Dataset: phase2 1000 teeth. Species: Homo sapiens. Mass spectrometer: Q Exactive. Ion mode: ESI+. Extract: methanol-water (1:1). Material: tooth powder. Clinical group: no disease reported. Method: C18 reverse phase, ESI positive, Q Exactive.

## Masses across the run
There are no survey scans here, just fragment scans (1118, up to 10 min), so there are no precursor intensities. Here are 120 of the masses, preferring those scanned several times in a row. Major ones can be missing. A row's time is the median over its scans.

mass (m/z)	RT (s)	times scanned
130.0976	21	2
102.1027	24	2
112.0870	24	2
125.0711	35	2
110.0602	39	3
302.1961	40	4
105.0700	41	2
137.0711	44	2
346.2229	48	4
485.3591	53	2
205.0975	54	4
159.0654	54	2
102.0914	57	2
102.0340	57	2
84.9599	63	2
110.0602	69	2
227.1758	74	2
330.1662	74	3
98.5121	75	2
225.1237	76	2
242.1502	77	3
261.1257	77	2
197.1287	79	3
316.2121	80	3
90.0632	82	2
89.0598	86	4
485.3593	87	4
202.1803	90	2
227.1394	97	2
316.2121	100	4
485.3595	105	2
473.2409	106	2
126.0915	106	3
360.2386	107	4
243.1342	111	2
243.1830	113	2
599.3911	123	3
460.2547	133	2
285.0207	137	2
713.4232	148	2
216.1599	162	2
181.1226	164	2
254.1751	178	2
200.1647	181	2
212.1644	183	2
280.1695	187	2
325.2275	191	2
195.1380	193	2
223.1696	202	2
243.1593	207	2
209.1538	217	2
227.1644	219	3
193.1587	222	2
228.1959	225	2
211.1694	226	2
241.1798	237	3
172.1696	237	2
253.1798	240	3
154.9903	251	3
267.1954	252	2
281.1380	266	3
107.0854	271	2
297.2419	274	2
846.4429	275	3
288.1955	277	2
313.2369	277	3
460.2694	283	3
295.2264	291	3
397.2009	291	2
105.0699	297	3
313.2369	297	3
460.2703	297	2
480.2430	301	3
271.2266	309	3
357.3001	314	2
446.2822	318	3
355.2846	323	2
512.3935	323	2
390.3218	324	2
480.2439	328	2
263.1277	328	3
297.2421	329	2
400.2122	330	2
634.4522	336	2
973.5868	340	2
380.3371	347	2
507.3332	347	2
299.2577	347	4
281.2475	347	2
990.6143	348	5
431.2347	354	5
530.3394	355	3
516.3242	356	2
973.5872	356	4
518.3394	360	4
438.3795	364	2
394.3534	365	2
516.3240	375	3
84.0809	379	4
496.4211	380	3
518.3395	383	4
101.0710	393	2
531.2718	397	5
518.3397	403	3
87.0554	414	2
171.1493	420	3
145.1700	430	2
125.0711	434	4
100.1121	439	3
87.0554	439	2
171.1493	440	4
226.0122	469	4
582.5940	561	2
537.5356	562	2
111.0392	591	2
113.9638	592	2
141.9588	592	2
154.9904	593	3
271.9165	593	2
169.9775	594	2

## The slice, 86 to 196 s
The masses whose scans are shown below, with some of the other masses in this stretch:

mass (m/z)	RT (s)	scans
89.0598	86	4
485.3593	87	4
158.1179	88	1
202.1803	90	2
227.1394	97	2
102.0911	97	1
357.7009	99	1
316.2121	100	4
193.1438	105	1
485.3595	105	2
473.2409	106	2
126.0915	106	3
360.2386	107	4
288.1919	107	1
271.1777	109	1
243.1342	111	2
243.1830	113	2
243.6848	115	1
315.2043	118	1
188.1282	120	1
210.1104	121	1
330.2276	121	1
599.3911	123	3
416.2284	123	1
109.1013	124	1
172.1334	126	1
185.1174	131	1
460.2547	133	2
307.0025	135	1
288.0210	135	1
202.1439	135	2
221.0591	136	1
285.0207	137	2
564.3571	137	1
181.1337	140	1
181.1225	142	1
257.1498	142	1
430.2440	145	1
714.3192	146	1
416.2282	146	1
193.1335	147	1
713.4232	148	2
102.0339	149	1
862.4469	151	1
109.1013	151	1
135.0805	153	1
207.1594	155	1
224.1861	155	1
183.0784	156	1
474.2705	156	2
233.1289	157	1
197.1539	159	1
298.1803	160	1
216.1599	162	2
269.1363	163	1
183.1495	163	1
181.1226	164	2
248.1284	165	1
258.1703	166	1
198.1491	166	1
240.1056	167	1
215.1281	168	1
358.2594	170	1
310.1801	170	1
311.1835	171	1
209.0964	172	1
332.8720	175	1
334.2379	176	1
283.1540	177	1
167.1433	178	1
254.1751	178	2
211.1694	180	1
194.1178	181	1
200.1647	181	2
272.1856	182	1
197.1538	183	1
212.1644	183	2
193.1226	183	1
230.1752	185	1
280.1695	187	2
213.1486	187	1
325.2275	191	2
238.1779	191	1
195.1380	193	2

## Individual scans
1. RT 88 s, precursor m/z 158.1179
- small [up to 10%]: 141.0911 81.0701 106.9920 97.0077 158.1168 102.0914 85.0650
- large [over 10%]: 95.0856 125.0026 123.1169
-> Ion formula C8H16NO2+; adduct and structure open. Confidence 1.00.
Peak assignments:
  81.0701 = C6H9+ (C2H7NO2 lost)
  85.0650 = C5H9O+ (C3H7NO lost)
  95.0856 = C7H11+ (CH5NO2 lost)
  102.0914 = C5H12NO+ (C3H4O lost)
  141.0911 = C8H13O2+ (NH3 lost)
  158.1168 = precursor

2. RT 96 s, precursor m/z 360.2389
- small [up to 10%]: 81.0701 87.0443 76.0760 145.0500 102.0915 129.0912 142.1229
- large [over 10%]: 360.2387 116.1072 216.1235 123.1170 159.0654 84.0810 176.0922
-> C18H34NO6+; most likely C18H33NO6 as [M+H]+. No structure assigned. Confidence 0.92.
Peak assignments:
  76.0760 = C3H10NO+
  81.0701 = C6H9+
  84.0810 = C5H10N+
  87.0443 = C4H7O2+
  102.0915 = C5H12NO+
  116.1072 = C6H14NO+
  123.1170 = C9H15+
  129.0912 = C7H13O2+
  142.1229 = C8H16NO+
  145.0500 = C6H9O4+
  159.0654 = C7H11O4+
  176.0922 = C7H14NO4+
  216.1235 = C10H18NO4+
  360.2387 = precursor

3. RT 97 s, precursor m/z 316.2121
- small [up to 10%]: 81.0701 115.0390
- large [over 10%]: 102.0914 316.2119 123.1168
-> C16H30NO5+; most likely C16H29NO5 as [M+H]+. No structure assigned. Confidence 0.91. Likely class: Fatty Acyls.
Possible structures for C16H29NO5 [M+H]+ (probability):
  COC(=O)CCC(=O)OCCN1C(C)(C)CC(O)CC1(C)C: 0.11
  CC1(C)CC(OC(=O)CCCC(=O)O)CC(C)(C)N1CCO (in silico): 0.03
  COC(=O)CCC(=O)OC1CC(C)(C)N(CCO)C(C)(C)C1 (in silico): 0.03
  other: 0.83
Peak assignments:
  81.0701 = C6H9+
  102.0914 = C5H12NO+
  115.0390 = C5H7O3+
  123.1168 = C9H15+
  316.2119 = precursor

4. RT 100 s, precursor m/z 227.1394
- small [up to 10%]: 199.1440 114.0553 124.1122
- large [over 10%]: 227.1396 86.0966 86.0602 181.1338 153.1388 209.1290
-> C11H19N2O3+; most likely C11H18N2O3 as [M+H]+. No structure assigned. Confidence 0.98. Likely class: Carboxylic acids and derivatives.
Possible structures for C11H18N2O3 [M+H]+ (probability):
  CC(C)CC1NC(=O)C2C(O)CCN2C1=O: 0.27
  cyclo(L-Leu-L-4-Hyp), CC(C)CC1NC(=O)C2CC(O)CN2C1=O: 0.12
  cyclo(2-Hydroxy-Pro-Leu), CC(C)CC1NC(=O)C2(O)CCCN2C1=O: 0.09
  CCC(C)C1NC(=O)C2C(O)CCN2C1=O: 0.06
  CC(C)CC1N=C(O)C2CCC(O)N2C1=O: 0.06
  other: 0.40
Peak assignments:
  86.0602 = C4H8NO+
  86.0966 = C5H12N+
  114.0553 = C5H8NO2+
  124.1122 = C8H14N+
  153.1388 = C9H17N2+ (C2H2O3 lost)
  181.1338 = C10H17N2O+ (CH2O2 lost)
  199.1440 = C10H19N2O2+ (CO lost)
  209.1290 = C11H17N2O2+ (H2O lost)
  227.1396 = precursor

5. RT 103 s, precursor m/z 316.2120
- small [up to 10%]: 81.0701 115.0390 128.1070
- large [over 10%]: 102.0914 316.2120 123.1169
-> C16H30NO5+; most likely C16H29NO5 as [M+H]+. No structure assigned. Confidence 0.91. Likely class: Fatty Acyls.
Possible structures for C16H29NO5 [M+H]+ (probability):
  COC(=O)CCC(=O)OCCN1C(C)(C)CC(O)CC1(C)C: 0.11
  CC1(C)CC(OC(=O)CCCC(=O)O)CC(C)(C)N1CCO (in silico): 0.03
  COC(=O)CCC(=O)OC1CC(C)(C)N(CCO)C(C)(C)C1 (in silico): 0.03
  other: 0.83
Peak assignments:
  81.0701 = C6H9+
  102.0914 = C5H12NO+
  115.0390 = C5H7O3+
  123.1169 = C9H15+
  128.1070 = C7H14NO+
  316.2120 = precursor

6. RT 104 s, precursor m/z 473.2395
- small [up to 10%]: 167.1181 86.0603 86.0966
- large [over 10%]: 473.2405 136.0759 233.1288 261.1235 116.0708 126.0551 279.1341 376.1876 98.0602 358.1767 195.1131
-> C24H33N4O6+; most likely C24H32N4O6 as [M+H]+. No structure assigned. Confidence 0.99. Likely class: Polypeptides.
Possible structures for C24H32N4O6 [M+H]+ (probability):
  O=C(O)C1CCCN1C(=O)C(Cc1ccc(O)cc1)NC(=O)C1CCCN1C(=O)C1CCCN1 (in silico): 0.23
  other: 0.77
Peak assignments:
  86.0603 = C4H8NO+
  86.0966 = C5H12N+
  98.0602 = C5H8NO+
  116.0708 = C5H10NO2+
  126.0551 = C6H8NO2+
  136.0759 = C8H10NO+
  167.1181 = C9H15N2O+
  195.1131 = C10H15N2O2+
  233.1288 = C13H17N2O2+
  261.1235 = C14H17N2O3+
  279.1341 = C14H19N2O4+
  358.1767 = C19H24N3O4+
  376.1876 = C19H26N3O5+ (C5H7NO lost)
  473.2405 = precursor

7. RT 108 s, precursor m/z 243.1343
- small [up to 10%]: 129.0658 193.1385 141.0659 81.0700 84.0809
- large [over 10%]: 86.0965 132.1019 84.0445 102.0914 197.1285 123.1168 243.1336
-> Ion formula C11H19N2O4+; adduct and structure open. Confidence 1.00. Likely class: Carboxylic acids and derivatives.
Peak assignments:
  81.0700 = C6H9+
  84.0445 = C4H6NO+
  84.0809 = C5H10N+
  86.0965 = C5H12N+
  102.0914 = C5H12NO+
  123.1168 = C9H15+
  129.0658 = C5H9N2O2+
  132.1019 = C6H14NO2+
  141.0659 = C6H9N2O2+
  197.1285 = C10H17N2O2+ (CH2O2 lost)
  243.1336 = precursor

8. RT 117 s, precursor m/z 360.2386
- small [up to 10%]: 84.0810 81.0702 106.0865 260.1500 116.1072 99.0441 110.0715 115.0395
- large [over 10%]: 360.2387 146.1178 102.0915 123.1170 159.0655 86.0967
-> C18H34NO6+; most likely C18H33NO6 as [M+H]+. No structure assigned. Confidence 0.98.
Possible structures for C18H33NO6 [M+H]+ (probability):
  COC(=O)CCC(=O)OC1CC(C)(C)N(OCC(C)(C)O)C(C)(C)C1: 0.04
  CC(C)(O)CON1C(C)(C)CC(OC(=O)CCCC(=O)O)CC1(C)C: 0.03
  CC1(C)CC(O)CC(C)(C)N1CCOCCOC(=O)CCCC(=O)O (in silico): 0.03
  other: 0.90
Peak assignments:
  81.0702 = C6H9+
  84.0810 = C5H10N+
  86.0967 = C5H12N+
  99.0441 = C5H7O2+
  102.0915 = C5H12NO+
  106.0865 = C4H12NO2+
  115.0395 = C5H7O3+
  116.1072 = C6H14NO+
  123.1170 = C9H15+
  146.1178 = C7H16NO2+
  159.0655 = C7H11O4+
  260.1500 = C12H22NO5+
  360.2387 = precursor

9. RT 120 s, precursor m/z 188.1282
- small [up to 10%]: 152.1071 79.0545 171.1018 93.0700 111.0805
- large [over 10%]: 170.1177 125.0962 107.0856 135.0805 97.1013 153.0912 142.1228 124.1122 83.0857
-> Tentatively 9-amino-9-oxononanoic acid, NC(=O)CCCCCCCC(=O)O (C9H17NO3, [M+H]+). Confidence 0.53. Likely class: Fatty Acyls.
Possible structures for C9H17NO3 [M+H]+ (probability):
  9-amino-9-oxononanoic acid, NC(=O)CCCCCCCC(=O)O: 0.53
  8-amino-7-oxononanoic acid, CC(N)C(=O)CCCCCC(=O)O: 0.07
  8-amino-2-methyl-8-oxooctanoic acid, CC(CCCCCC(N)=O)C(=O)O: 0.05
  other: 0.35
Peak assignments:
  79.0545 = C6H7+
  83.0857 = C6H11+
  93.0700 = C7H9+
  97.1013 = C7H13+ (C2H5NO3 lost)
  107.0856 = C8H11+
  111.0805 = C7H11O+ (C2H7NO2 lost)
  124.1122 = C8H14N+ (CH2O2 + H2O lost)
  125.0962 = C8H13O+ (CH5NO2 lost)
  135.0805 = C9H11O+ (2 H2O + NH3 lost)
  142.1228 = C8H16NO+ (CH2O2 lost)
  152.1071 = C9H14NO+ (2 H2O lost)
  153.0912 = C9H13O2+ (H2O + NH3 lost)
  170.1177 = C9H16NO2+ (H2O lost)
  171.1018 = C9H15O3+ (NH3 lost)

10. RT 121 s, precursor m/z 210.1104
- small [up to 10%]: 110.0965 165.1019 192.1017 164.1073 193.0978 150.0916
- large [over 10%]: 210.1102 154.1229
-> Comes out with scan 9, and the two masses fit one molecule, C9H17NO3, as [M+H]+ there and [M+Na]+ here. So this ion is probably C9H17NNaO3+.
Peak assignments:
  110.0965 = C7H12N+
  150.0916 = C9H12NO+
  210.1102 = precursor

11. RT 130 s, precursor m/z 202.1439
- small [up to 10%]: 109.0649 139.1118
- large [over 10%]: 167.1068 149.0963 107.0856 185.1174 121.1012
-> C10H20NO3+; most likely C10H16O3 as [M+NH4]+. No structure assigned. Confidence 0.99. Likely class: Lactones.
Possible structures for C10H16O3 [M+NH4]+ (probability):
  CC(=O)CCCCC1CCC(=O)O1 (in silico): 0.17
  CC(=O)CCC1CC(=O)OC1(C)C: 0.03
  6,6-dimethyl-5-(2-oxopropyl)oxan-2-one, CC(=O)CC1CCC(=O)OC1(C)C: 0.03
  other: 0.77
Peak assignments:
  107.0856 = C8H11+
  109.0649 = C7H9O+
  121.1012 = C9H13+
  139.1118 = C9H15O+ (CH5NO2 lost)
  149.0963 = C10H13O+ (2 H2O + NH3 lost)
  167.1068 = C10H15O2+ (H2O + NH3 lost)
  185.1174 = C10H17O3+ (NH3 lost)

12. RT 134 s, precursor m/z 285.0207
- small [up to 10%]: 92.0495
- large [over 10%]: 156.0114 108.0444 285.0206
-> [M+H]+ of Sulfachloropyridazine (C10H9ClN4O2S); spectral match. Nc1ccc(S(=O)(=O)Nc2ccc(Cl)nn2)cc1. Belongs to Benzenoids / Benzene and substituted derivatives.
Peak assignments:
  92.0495 = C6H6N+
  108.0444 = C6H6NO+
  156.0114 = C6H6NO2S+
  285.0206 = precursor

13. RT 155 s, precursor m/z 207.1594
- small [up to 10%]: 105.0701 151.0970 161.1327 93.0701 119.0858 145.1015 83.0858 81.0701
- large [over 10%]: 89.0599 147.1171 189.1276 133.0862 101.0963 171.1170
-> [M+H]+ of C10H22O4; probably Triethylene glycol monobutyl ether, CCCCOCCOCCOCCO or a near isomer. Confidence 0.82. Likely class: Organooxygen compounds.
Possible structures for C10H22O4 [M+H]+ (probability):
  Triethylene glycol monobutyl ether, CCCCOCCOCCOCCO: 0.49
  other: 0.51
Peak assignments:
  81.0701 = C6H9+
  83.0858 = C6H11+
  89.0599 = C4H9O2+
  93.0701 = C7H9+
  101.0963 = C6H13O+
  105.0701 = C8H9+
  119.0858 = C9H11+
  133.0862 = C6H13O3+ (C4H10O lost)
  151.0970 = C6H15O4+ (C4H8 lost)

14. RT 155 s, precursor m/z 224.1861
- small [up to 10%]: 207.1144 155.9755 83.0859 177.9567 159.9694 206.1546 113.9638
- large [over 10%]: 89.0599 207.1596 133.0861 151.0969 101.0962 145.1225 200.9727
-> Appears at about the same time as scan 13, and the two masses fit one molecule, C10H22O4, as [M+H]+ there and [M+NH4]+ here. Best structure, with high confidence: Triethylene glycol monobutyl ether, CCCCOCCOCCOCCO (C10H22O4, [M+NH4]+). Confidence 0.97. Likely class: Organooxygen compounds.
Possible structures for C10H22O4 [M+NH4]+ (probability):
  Triethylene glycol monobutyl ether, CCCCOCCOCCOCCO: 0.97
  other: 0.03
Peak assignments:
  83.0859 = C6H11+
  89.0599 = C4H9O2+
  101.0962 = C6H13O+
  145.1225 = C8H17O2+
  151.0969 = C6H15O4+ (C4H11N lost)
  207.1596 = C10H23O4+ (NH3 lost)

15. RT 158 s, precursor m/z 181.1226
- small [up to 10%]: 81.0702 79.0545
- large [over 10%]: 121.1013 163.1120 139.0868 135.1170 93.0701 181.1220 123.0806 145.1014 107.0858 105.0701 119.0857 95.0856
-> Ion formula C11H17O2+; adduct and structure open. Confidence 1.00. Likely class: Benzofurans. May be an in-source fragment.
Peak assignments:
  79.0545 = C6H7+
  81.0702 = C6H9+
  93.0701 = C7H9+ (C4H8O2 lost)
  95.0856 = C7H11+ (C4H6O2 lost)
  105.0701 = C8H9+ (C3H8O2 lost)
  107.0858 = C8H11+ (C3H6O2 lost)
  119.0857 = C9H11+ (C2H6O2 lost)
  121.1013 = C9H13+ (C2H4O2 lost)
  123.0806 = C8H11O+ (C3H6O lost)
  135.1170 = C10H15+ (CH2O2 lost)
  145.1014 = C11H13+ (2 H2O lost)
  163.1120 = C11H15O+ (H2O lost)
  181.1220 = precursor

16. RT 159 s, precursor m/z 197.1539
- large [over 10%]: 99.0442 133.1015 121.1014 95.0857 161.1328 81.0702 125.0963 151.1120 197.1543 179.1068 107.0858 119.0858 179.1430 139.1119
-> Ion formula C12H21O2+; adduct and structure open. Confidence 1.00.
Peak assignments:
  81.0702 = C6H9+
  95.0857 = C7H11+
  99.0442 = C5H7O2+ (C7H14 lost)
  107.0858 = C8H11+ (C4H10O2 lost)
  119.0858 = C9H11+
  121.1014 = C9H13+ (C3H8O2 lost)
  125.0963 = C8H13O+ (C4H8O lost)
  133.1015 = C10H13+
  139.1119 = C9H15O+ (C3H6O lost)
  151.1120 = C10H15O+ (C2H6O lost)
  161.1328 = C12H17+ (2 H2O lost)
  179.1430 = C12H19O+ (H2O lost)
  197.1543 = precursor

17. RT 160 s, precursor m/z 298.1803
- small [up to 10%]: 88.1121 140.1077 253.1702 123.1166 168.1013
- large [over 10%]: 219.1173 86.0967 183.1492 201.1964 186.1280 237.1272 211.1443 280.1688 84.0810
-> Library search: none. Formula: undetermined. Small ions: 140.1077 C8H14NO+, 123.1166 C9H15+, 88.1121 C5H14N+, 86.0967 C5H12N+, 84.0810 C5H10N+. Possible markers: 86.0967 (leucine or isoleucine immonium), 84.0810 (lysine or pipecolate immonium).

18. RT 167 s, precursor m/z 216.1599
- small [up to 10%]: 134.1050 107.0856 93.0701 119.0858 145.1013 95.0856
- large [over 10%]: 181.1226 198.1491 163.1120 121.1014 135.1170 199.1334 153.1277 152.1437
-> Ion formula C11H22NO3+; adduct and structure open. Confidence 1.00.
Peak assignments:
  93.0701 = C7H9+
  95.0856 = C7H11+
  107.0856 = C8H11+
  119.0858 = C9H11+
  121.1014 = C9H13+
  135.1170 = C10H15+
  145.1013 = C11H13+
  152.1437 = C10H18N+ (CH2O2 + H2O lost)
  153.1277 = C10H17O+ (CH5NO2 lost)
  163.1120 = C11H15O+ (2 H2O + NH3 lost)
  181.1226 = C11H17O2+ (H2O + NH3 lost)
  198.1491 = C11H20NO2+ (H2O lost)
  199.1334 = C11H19O3+ (NH3 lost)

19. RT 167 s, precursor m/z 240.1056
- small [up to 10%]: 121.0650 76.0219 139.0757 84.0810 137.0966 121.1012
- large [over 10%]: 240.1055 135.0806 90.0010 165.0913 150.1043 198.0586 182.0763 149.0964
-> Ion formula probably C12H18NO2S+. Confidence 0.53.
Peak assignments:
  76.0219 = C2H6NS+
  84.0810 = C5H10N+
  90.0010 = C2H4NOS+
  121.0650 = C8H9O+
  121.1012 = C9H13+
  135.0806 = C9H11O+
  137.0966 = C9H13O+
  139.0757 = C8H11O2+
  149.0964 = C10H13O+ (C2H5NOS lost)
  150.1043 = C10H14O+•
  165.0913 = C10H13O2+ (C2H5NS lost)
  182.0763 = C10H14OS+•
  198.0586 = C9H12NO2S+ (C3H6 lost)
  240.1055 = precursor

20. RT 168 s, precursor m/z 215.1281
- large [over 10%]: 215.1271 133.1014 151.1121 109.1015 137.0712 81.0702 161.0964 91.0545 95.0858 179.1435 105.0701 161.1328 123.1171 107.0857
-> C11H19O4+; most likely C11H18O4 as [M+H]+. No structure assigned. Confidence 0.95.
Peak assignments:
  81.0702 = C6H9+
  91.0545 = C7H7+
  95.0858 = C7H11+
  105.0701 = C8H9+
  107.0857 = C8H11+
  109.1015 = C8H13+
  123.1171 = C9H15+ (C2H4O4 lost)
  133.1014 = C10H13+
  151.1121 = C10H15O+ (CH2O2 + H2O lost)
  161.0964 = C11H13O+ (3 H2O lost)
  215.1271 = precursor

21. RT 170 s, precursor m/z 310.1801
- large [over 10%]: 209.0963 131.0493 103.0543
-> Ion formula C20H24NO2+; adduct and structure open. Confidence 1.00.
Peak assignments:
  103.0543 = C8H7+
  131.0493 = C9H7O+
  209.0963 = C15H13O+

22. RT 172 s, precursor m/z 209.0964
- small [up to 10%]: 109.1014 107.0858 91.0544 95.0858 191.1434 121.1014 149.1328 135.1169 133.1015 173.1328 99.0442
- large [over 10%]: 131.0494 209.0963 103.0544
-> Ion formula C15H13O+; adduct and structure open. Confidence 1.00.
Peak assignments:
  91.0544 = C7H7+
  103.0544 = C8H7+
  131.0494 = C9H7O+ (C6H6 lost)
  209.0963 = precursor

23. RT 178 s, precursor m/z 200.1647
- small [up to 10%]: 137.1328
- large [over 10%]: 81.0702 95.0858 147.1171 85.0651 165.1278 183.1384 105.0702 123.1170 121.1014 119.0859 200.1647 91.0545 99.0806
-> Ion formula C11H22NO2+; adduct and structure open. Confidence 0.96.
Peak assignments:
  81.0702 = C6H9+
  85.0651 = C5H9O+
  91.0545 = C7H7+
  95.0858 = C7H11+
  99.0806 = C6H11O+
  105.0702 = C8H9+
  119.0859 = C9H11+
  121.1014 = C9H13+
  123.1170 = C9H15+ (C2H7NO2 lost)
  137.1328 = C10H17+ (CH5NO2 lost)
  147.1171 = C11H15+ (2 H2O + NH3 lost)
  165.1278 = C11H17O+ (H2O + NH3 lost)
  183.1384 = C11H19O2+ (NH3 lost)
  200.1647 = precursor

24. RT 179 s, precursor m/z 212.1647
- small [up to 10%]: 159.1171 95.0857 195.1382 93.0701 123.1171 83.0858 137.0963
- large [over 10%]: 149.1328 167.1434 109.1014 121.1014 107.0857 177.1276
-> Ion formula C12H22NO2+; adduct and structure open. Confidence 1.00.
Peak assignments:
  83.0858 = C6H11+
  93.0701 = C7H9+
  95.0857 = C7H11+
  107.0857 = C8H11+
  109.1014 = C8H13+
  121.1014 = C9H13+ (C3H9NO2 lost)
  123.1171 = C9H15+ (C3H7NO2 lost)
  137.0963 = C9H13O+ (C3H9NO lost)
  149.1328 = C11H17+ (CH5NO2 lost)
  159.1171 = C12H15+ (2 H2O + NH3 lost)
  167.1434 = C11H19O+ (CH3NO lost)
  177.1276 = C12H17O+ (H2O + NH3 lost)
  195.1382 = C12H19O2+ (NH3 lost)

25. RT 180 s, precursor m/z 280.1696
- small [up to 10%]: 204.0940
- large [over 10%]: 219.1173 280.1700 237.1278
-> Ion formula C19H22NO+; adduct and structure open. Confidence 0.99.
Peak assignments:
  219.1173 = C17H15+ (C2H7NO lost)
  237.1278 = C17H17O+ (C2H5N lost)
  280.1700 = precursor

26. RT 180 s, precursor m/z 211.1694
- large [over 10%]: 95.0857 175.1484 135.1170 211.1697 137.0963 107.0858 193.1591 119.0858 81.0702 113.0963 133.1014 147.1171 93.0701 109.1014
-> C13H23O2+; most likely C13H22O2 as [M+H]+. No structure assigned. Confidence 0.79.
Peak assignments:
  81.0702 = C6H9+
  93.0701 = C7H9+
  95.0857 = C7H11+
  107.0858 = C8H11+
  109.1014 = C8H13+
  113.0963 = C7H13O+ (C6H10O lost)
  133.1014 = C10H13+
  135.1170 = C10H15+ (C3H8O2 lost)
  137.0963 = C9H13O+ (C4H10O lost)
  147.1171 = C11H15+
  175.1484 = C13H19+ (2 H2O lost)
  193.1591 = C13H21O+ (H2O lost)
  211.1697 = precursor

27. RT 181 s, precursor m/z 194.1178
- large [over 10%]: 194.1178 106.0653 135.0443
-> C11H16NO2+; most likely C11H15NO2 as [M+H]+. No structure assigned. Confidence 0.99.
Possible structures for C11H15NO2 [M+H]+ (probability):
  ethyl 3-(4-aminophenyl)propanoate, CCOC(=O)CCc1ccc(N)cc1: 0.12
  other: 0.88
Peak assignments:
  106.0653 = C7H8N+ (C4H8O2 lost)
  135.0443 = C8H7O2+ (C3H9N lost)
  194.1178 = precursor

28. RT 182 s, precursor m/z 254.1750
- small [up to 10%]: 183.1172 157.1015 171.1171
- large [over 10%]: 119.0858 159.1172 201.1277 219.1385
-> C14H24NO3+; most likely C14H20O3 as [M+NH4]+. No structure assigned. Confidence 0.96.
Peak assignments:
  119.0858 = C9H11+
  157.1015 = C12H13+
  159.1172 = C12H15+
  171.1171 = C13H15+
  183.1172 = C14H15+
  201.1277 = C14H17O+ (2 H2O + NH3 lost)
  219.1385 = C14H19O2+ (H2O + NH3 lost)

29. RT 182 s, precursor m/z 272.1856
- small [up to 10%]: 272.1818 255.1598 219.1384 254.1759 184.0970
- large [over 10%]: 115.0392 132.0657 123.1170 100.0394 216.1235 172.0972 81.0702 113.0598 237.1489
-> Ion formula C14H26NO4+; adduct and structure open. Confidence 1.00. Likely class: Fatty Acyls.
Peak assignments:
  81.0702 = C6H9+
  100.0394 = C4H6NO2+
  113.0598 = C6H9O2+
  115.0392 = C5H7O3+
  123.1170 = C9H15+
  132.0657 = C5H10NO3+
  172.0972 = C8H14NO3+
  184.0970 = C9H14NO3+ (C5H12O lost)
  216.1235 = C10H18NO4+ (C4H8 lost)
  219.1384 = C14H19O2+ (2 H2O + NH3 lost)
  237.1489 = C14H21O3+ (H2O + NH3 lost)
  254.1759 = C14H24NO3+ (H2O lost)
  255.1598 = C14H23O4+ (NH3 lost)

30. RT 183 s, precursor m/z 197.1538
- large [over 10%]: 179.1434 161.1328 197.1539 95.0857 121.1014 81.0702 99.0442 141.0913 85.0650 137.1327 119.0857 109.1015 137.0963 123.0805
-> Ion formula C12H21O2+; adduct and structure open. Confidence 1.00.
Peak assignments:
  81.0702 = C6H9+
  85.0650 = C5H9O+
  95.0857 = C7H11+
  99.0442 = C5H7O2+ (C7H14 lost)
  109.1015 = C8H13+ (C4H8O2 lost)
  119.0857 = C9H11+
  121.1014 = C9H13+ (C3H8O2 lost)
  123.0805 = C8H11O+ (C4H10O lost)
  137.0963 = C9H13O+ (C3H8O lost)
  137.1327 = C10H17+ (C2H4O2 lost)
  141.0913 = C8H13O2+ (C4H8 lost)
  161.1328 = C12H17+ (2 H2O lost)
  179.1434 = C12H19O+ (H2O lost)
  197.1539 = precursor

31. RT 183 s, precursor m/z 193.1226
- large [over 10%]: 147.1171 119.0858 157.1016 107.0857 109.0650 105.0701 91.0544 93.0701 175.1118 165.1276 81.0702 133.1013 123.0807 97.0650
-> Ion formula C12H17O2+; adduct and structure open. Confidence 1.00.
Peak assignments:
  81.0702 = C6H9+
  91.0544 = C7H7+
  93.0701 = C7H9+
  97.0650 = C6H9O+ (C6H8O lost)
  105.0701 = C8H9+ (C4H8O2 lost)
  107.0857 = C8H11+ (C4H6O2 lost)
  109.0650 = C7H9O+ (C5H8O lost)
  119.0858 = C9H11+ (C3H6O2 lost)
  123.0807 = C8H11O+ (C4H6O lost)
  133.1013 = C10H13+ (C2H4O2 lost)
  147.1171 = C11H15+ (CH2O2 lost)
  157.1016 = C12H13+ (2 H2O lost)
  165.1276 = C11H17O+ (CO lost)
  175.1118 = C12H15O+ (H2O lost)

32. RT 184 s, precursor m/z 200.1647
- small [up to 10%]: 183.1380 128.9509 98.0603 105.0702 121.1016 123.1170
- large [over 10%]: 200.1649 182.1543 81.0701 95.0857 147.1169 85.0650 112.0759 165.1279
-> Ion formula C11H22NO2+; adduct and structure open. Confidence 0.99.
Peak assignments:
  81.0701 = C6H9+
  85.0650 = C5H9O+
  95.0857 = C7H11+
  98.0603 = C5H8NO+
  105.0702 = C8H9+
  112.0759 = C6H10NO+ (C5H12O lost)
  121.1016 = C9H13+
  123.1170 = C9H15+ (C2H7NO2 lost)
  147.1169 = C11H15+ (2 H2O + NH3 lost)
  165.1279 = C11H17O+ (H2O + NH3 lost)
  182.1543 = C11H20NO+ (H2O lost)
  183.1380 = C11H19O2+ (NH3 lost)
  200.1649 = precursor

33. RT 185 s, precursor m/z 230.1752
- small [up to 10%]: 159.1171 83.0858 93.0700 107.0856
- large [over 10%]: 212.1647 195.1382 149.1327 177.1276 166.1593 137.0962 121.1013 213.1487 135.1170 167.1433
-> C12H24NO3+; most likely C12H23NO3 as [M+H]+. No structure assigned. Confidence 0.95. Likely class: Fatty Acyls.
Possible structures for C12H23NO3 [M+H]+ (probability):
  12-amino-12-oxododecanoic acid, NC(=O)CCCCCCCCCCC(=O)O (in silico): 0.21
  other: 0.79
Peak assignments:
  83.0858 = C6H11+
  93.0700 = C7H9+
  107.0856 = C8H11+
  121.1013 = C9H13+
  135.1170 = C10H15+
  137.0962 = C9H13O+
  149.1327 = C11H17+
  159.1171 = C12H15+
  166.1593 = C11H20N+ (CH2O2 + H2O lost)
  167.1433 = C11H19O+ (CH5NO2 lost)
  177.1276 = C12H17O+ (2 H2O + NH3 lost)
  195.1382 = C12H19O2+ (H2O + NH3 lost)
  212.1647 = C12H22NO2+ (H2O lost)
  213.1487 = C12H21O3+ (NH3 lost)

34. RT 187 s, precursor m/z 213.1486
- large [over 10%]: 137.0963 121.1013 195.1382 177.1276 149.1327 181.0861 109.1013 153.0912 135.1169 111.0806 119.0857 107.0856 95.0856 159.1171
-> Comes out with scan 33, and together they fit one molecule, C12H23NO3, as [M+H]+ there and [M+H-NH3]+ here. The ion is then C12H21O3+.
Peak assignments:
  95.0856 = C7H11+
  107.0856 = C8H11+
  109.1013 = C8H13+
  111.0806 = C7H11O+
  119.0857 = C9H11+
  121.1013 = C9H13+ (C3H8O3 lost)
  135.1169 = C10H15+ (C2H6O3 lost)
  137.0963 = C9H13O+ (C3H8O2 lost)
  149.1327 = C11H17+ (CH2O2 + H2O lost)
  153.0912 = C9H13O2+ (C3H8O lost)
  159.1171 = C12H15+ (3 H2O lost)
  177.1276 = C12H17O+ (2 H2O lost)
  195.1382 = C12H19O2+ (H2O lost)

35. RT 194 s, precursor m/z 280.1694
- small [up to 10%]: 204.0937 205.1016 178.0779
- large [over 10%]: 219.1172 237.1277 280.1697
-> Ion formula C19H22NO+; adduct and structure open. Confidence 0.99.
Peak assignments:
  205.1016 = C16H13+ (C3H9NO lost)
  219.1172 = C17H15+ (C2H7NO lost)
  237.1277 = C17H17O+ (C2H5N lost)
  280.1697 = precursor

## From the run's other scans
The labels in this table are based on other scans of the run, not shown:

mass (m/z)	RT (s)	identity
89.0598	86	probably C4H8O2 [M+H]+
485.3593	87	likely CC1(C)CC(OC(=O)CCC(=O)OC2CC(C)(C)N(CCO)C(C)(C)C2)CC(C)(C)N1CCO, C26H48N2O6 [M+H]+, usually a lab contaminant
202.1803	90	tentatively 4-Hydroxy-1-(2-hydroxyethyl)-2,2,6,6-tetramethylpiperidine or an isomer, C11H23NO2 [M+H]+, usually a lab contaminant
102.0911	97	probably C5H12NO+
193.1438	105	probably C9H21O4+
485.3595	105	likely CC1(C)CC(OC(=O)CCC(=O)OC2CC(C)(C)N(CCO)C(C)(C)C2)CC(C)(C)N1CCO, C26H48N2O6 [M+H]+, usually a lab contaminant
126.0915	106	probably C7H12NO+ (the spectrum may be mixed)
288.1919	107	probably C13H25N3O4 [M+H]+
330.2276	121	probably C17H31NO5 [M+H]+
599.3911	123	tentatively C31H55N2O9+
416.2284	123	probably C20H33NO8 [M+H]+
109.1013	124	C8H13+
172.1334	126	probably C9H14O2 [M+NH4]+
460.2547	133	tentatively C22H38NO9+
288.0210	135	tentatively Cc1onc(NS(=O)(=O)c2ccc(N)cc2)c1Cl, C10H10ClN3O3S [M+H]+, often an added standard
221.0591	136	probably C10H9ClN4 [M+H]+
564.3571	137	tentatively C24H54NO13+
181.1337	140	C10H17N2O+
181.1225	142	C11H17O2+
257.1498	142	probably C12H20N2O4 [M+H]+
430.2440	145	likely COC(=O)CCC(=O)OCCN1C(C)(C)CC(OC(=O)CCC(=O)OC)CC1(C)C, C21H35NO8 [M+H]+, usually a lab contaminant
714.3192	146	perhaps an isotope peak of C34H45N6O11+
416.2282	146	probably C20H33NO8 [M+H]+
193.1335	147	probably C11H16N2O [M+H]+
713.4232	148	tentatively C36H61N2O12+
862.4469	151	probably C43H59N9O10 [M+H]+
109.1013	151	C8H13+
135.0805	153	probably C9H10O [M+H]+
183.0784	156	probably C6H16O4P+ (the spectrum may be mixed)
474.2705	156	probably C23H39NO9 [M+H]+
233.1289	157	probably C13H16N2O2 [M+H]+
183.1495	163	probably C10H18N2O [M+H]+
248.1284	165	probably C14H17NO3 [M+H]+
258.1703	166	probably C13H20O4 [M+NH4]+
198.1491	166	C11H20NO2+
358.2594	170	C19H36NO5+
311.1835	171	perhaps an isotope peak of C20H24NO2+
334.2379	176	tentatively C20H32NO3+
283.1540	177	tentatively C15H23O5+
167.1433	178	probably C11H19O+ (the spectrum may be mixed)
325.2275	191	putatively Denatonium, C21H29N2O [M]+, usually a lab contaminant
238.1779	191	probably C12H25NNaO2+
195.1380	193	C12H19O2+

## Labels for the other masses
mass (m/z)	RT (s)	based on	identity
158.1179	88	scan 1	C8H16NO2+
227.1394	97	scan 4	probably C11H18N2O3 [M+H]+
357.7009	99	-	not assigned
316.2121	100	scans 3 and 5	probably C16H29NO5 [M+H]+
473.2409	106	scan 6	probably C24H32N4O6 [M+H]+
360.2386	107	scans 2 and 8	probably C18H33NO6 [M+H]+
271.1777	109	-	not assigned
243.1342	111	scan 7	C11H19N2O4+
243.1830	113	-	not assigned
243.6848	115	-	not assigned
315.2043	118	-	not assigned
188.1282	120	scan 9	tentatively 9-amino-9-oxononanoic acid, C9H17NO3 [M+H]+
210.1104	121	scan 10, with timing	probably [M+Na]+ of the molecule that gives 188.1282 (tentatively 9-amino-9-oxononanoic acid)
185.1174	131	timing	probably [M+H]+ of the molecule that gives 202.1439 (C10H16O3)
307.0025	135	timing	probably [M+Na]+ of the molecule that gives 285.0207 (putatively Sulfachloropyridazine), often an added standard
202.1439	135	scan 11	probably C10H16O3 [M+NH4]+
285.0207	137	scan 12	putatively Sulfachloropyridazine, C10H9ClN4O2S [M+H]+, often an added standard
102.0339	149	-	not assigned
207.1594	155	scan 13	likely Triethylene glycol monobutyl ether or an isomer, C10H22O4 [M+H]+, usually a lab contaminant
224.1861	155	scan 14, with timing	probably [M+NH4]+ of the molecule that gives 207.1594 (likely Triethylene glycol monobutyl ether or an isomer), usually a lab contaminant
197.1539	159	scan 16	C12H21O2+
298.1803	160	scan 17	not assigned
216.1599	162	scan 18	C11H22NO3+
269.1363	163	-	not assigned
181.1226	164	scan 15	C11H17O2+
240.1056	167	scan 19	tentatively C12H18NO2S+
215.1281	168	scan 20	probably C11H18O4 [M+H]+
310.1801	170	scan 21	C20H24NO2+
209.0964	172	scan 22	C15H13O+
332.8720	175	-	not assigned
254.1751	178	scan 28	probably C14H20O3 [M+NH4]+
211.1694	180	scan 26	probably C13H22O2 [M+H]+
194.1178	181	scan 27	probably C11H15NO2 [M+H]+
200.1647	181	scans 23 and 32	C11H22NO2+
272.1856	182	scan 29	C14H26NO4+
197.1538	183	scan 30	C12H21O2+
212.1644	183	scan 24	C12H22NO2+
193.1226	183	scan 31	C12H17O2+
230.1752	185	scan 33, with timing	probably [M+NH4]+ of the molecule that gives 213.1486 (C12H20O3)
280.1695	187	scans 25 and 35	C19H22NO+
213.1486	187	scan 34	probably C12H20O3 [M+H]+

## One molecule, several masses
- At 120 s, 2 masses probably come from one molecule, tentatively 9-amino-9-oxononanoic acid (C9H17NO3): 188.1282 [M+H]+ and 210.1104 [M+Na]+.
- At 135 s, 2 masses probably come from one molecule, C10H16O3: 202.1439 [M+NH4]+ and 185.1174 [M+H]+.
- At 137 s, 2 masses probably come from one molecule, putatively Sulfachloropyridazine (C10H9ClN4O2S), often an added standard: 285.0207 [M+H]+ and 307.0025 [M+Na]+.
- At 155 s, 2 masses probably come from one molecule, likely Triethylene glycol monobutyl ether or an isomer (C10H22O4), usually a lab contaminant: 207.1594 [M+H]+ and 224.1861 [M+NH4]+.
- At 187 s, 2 masses probably come from one molecule, C12H20O3: 213.1486 [M+H]+ and 230.1752 [M+NH4]+.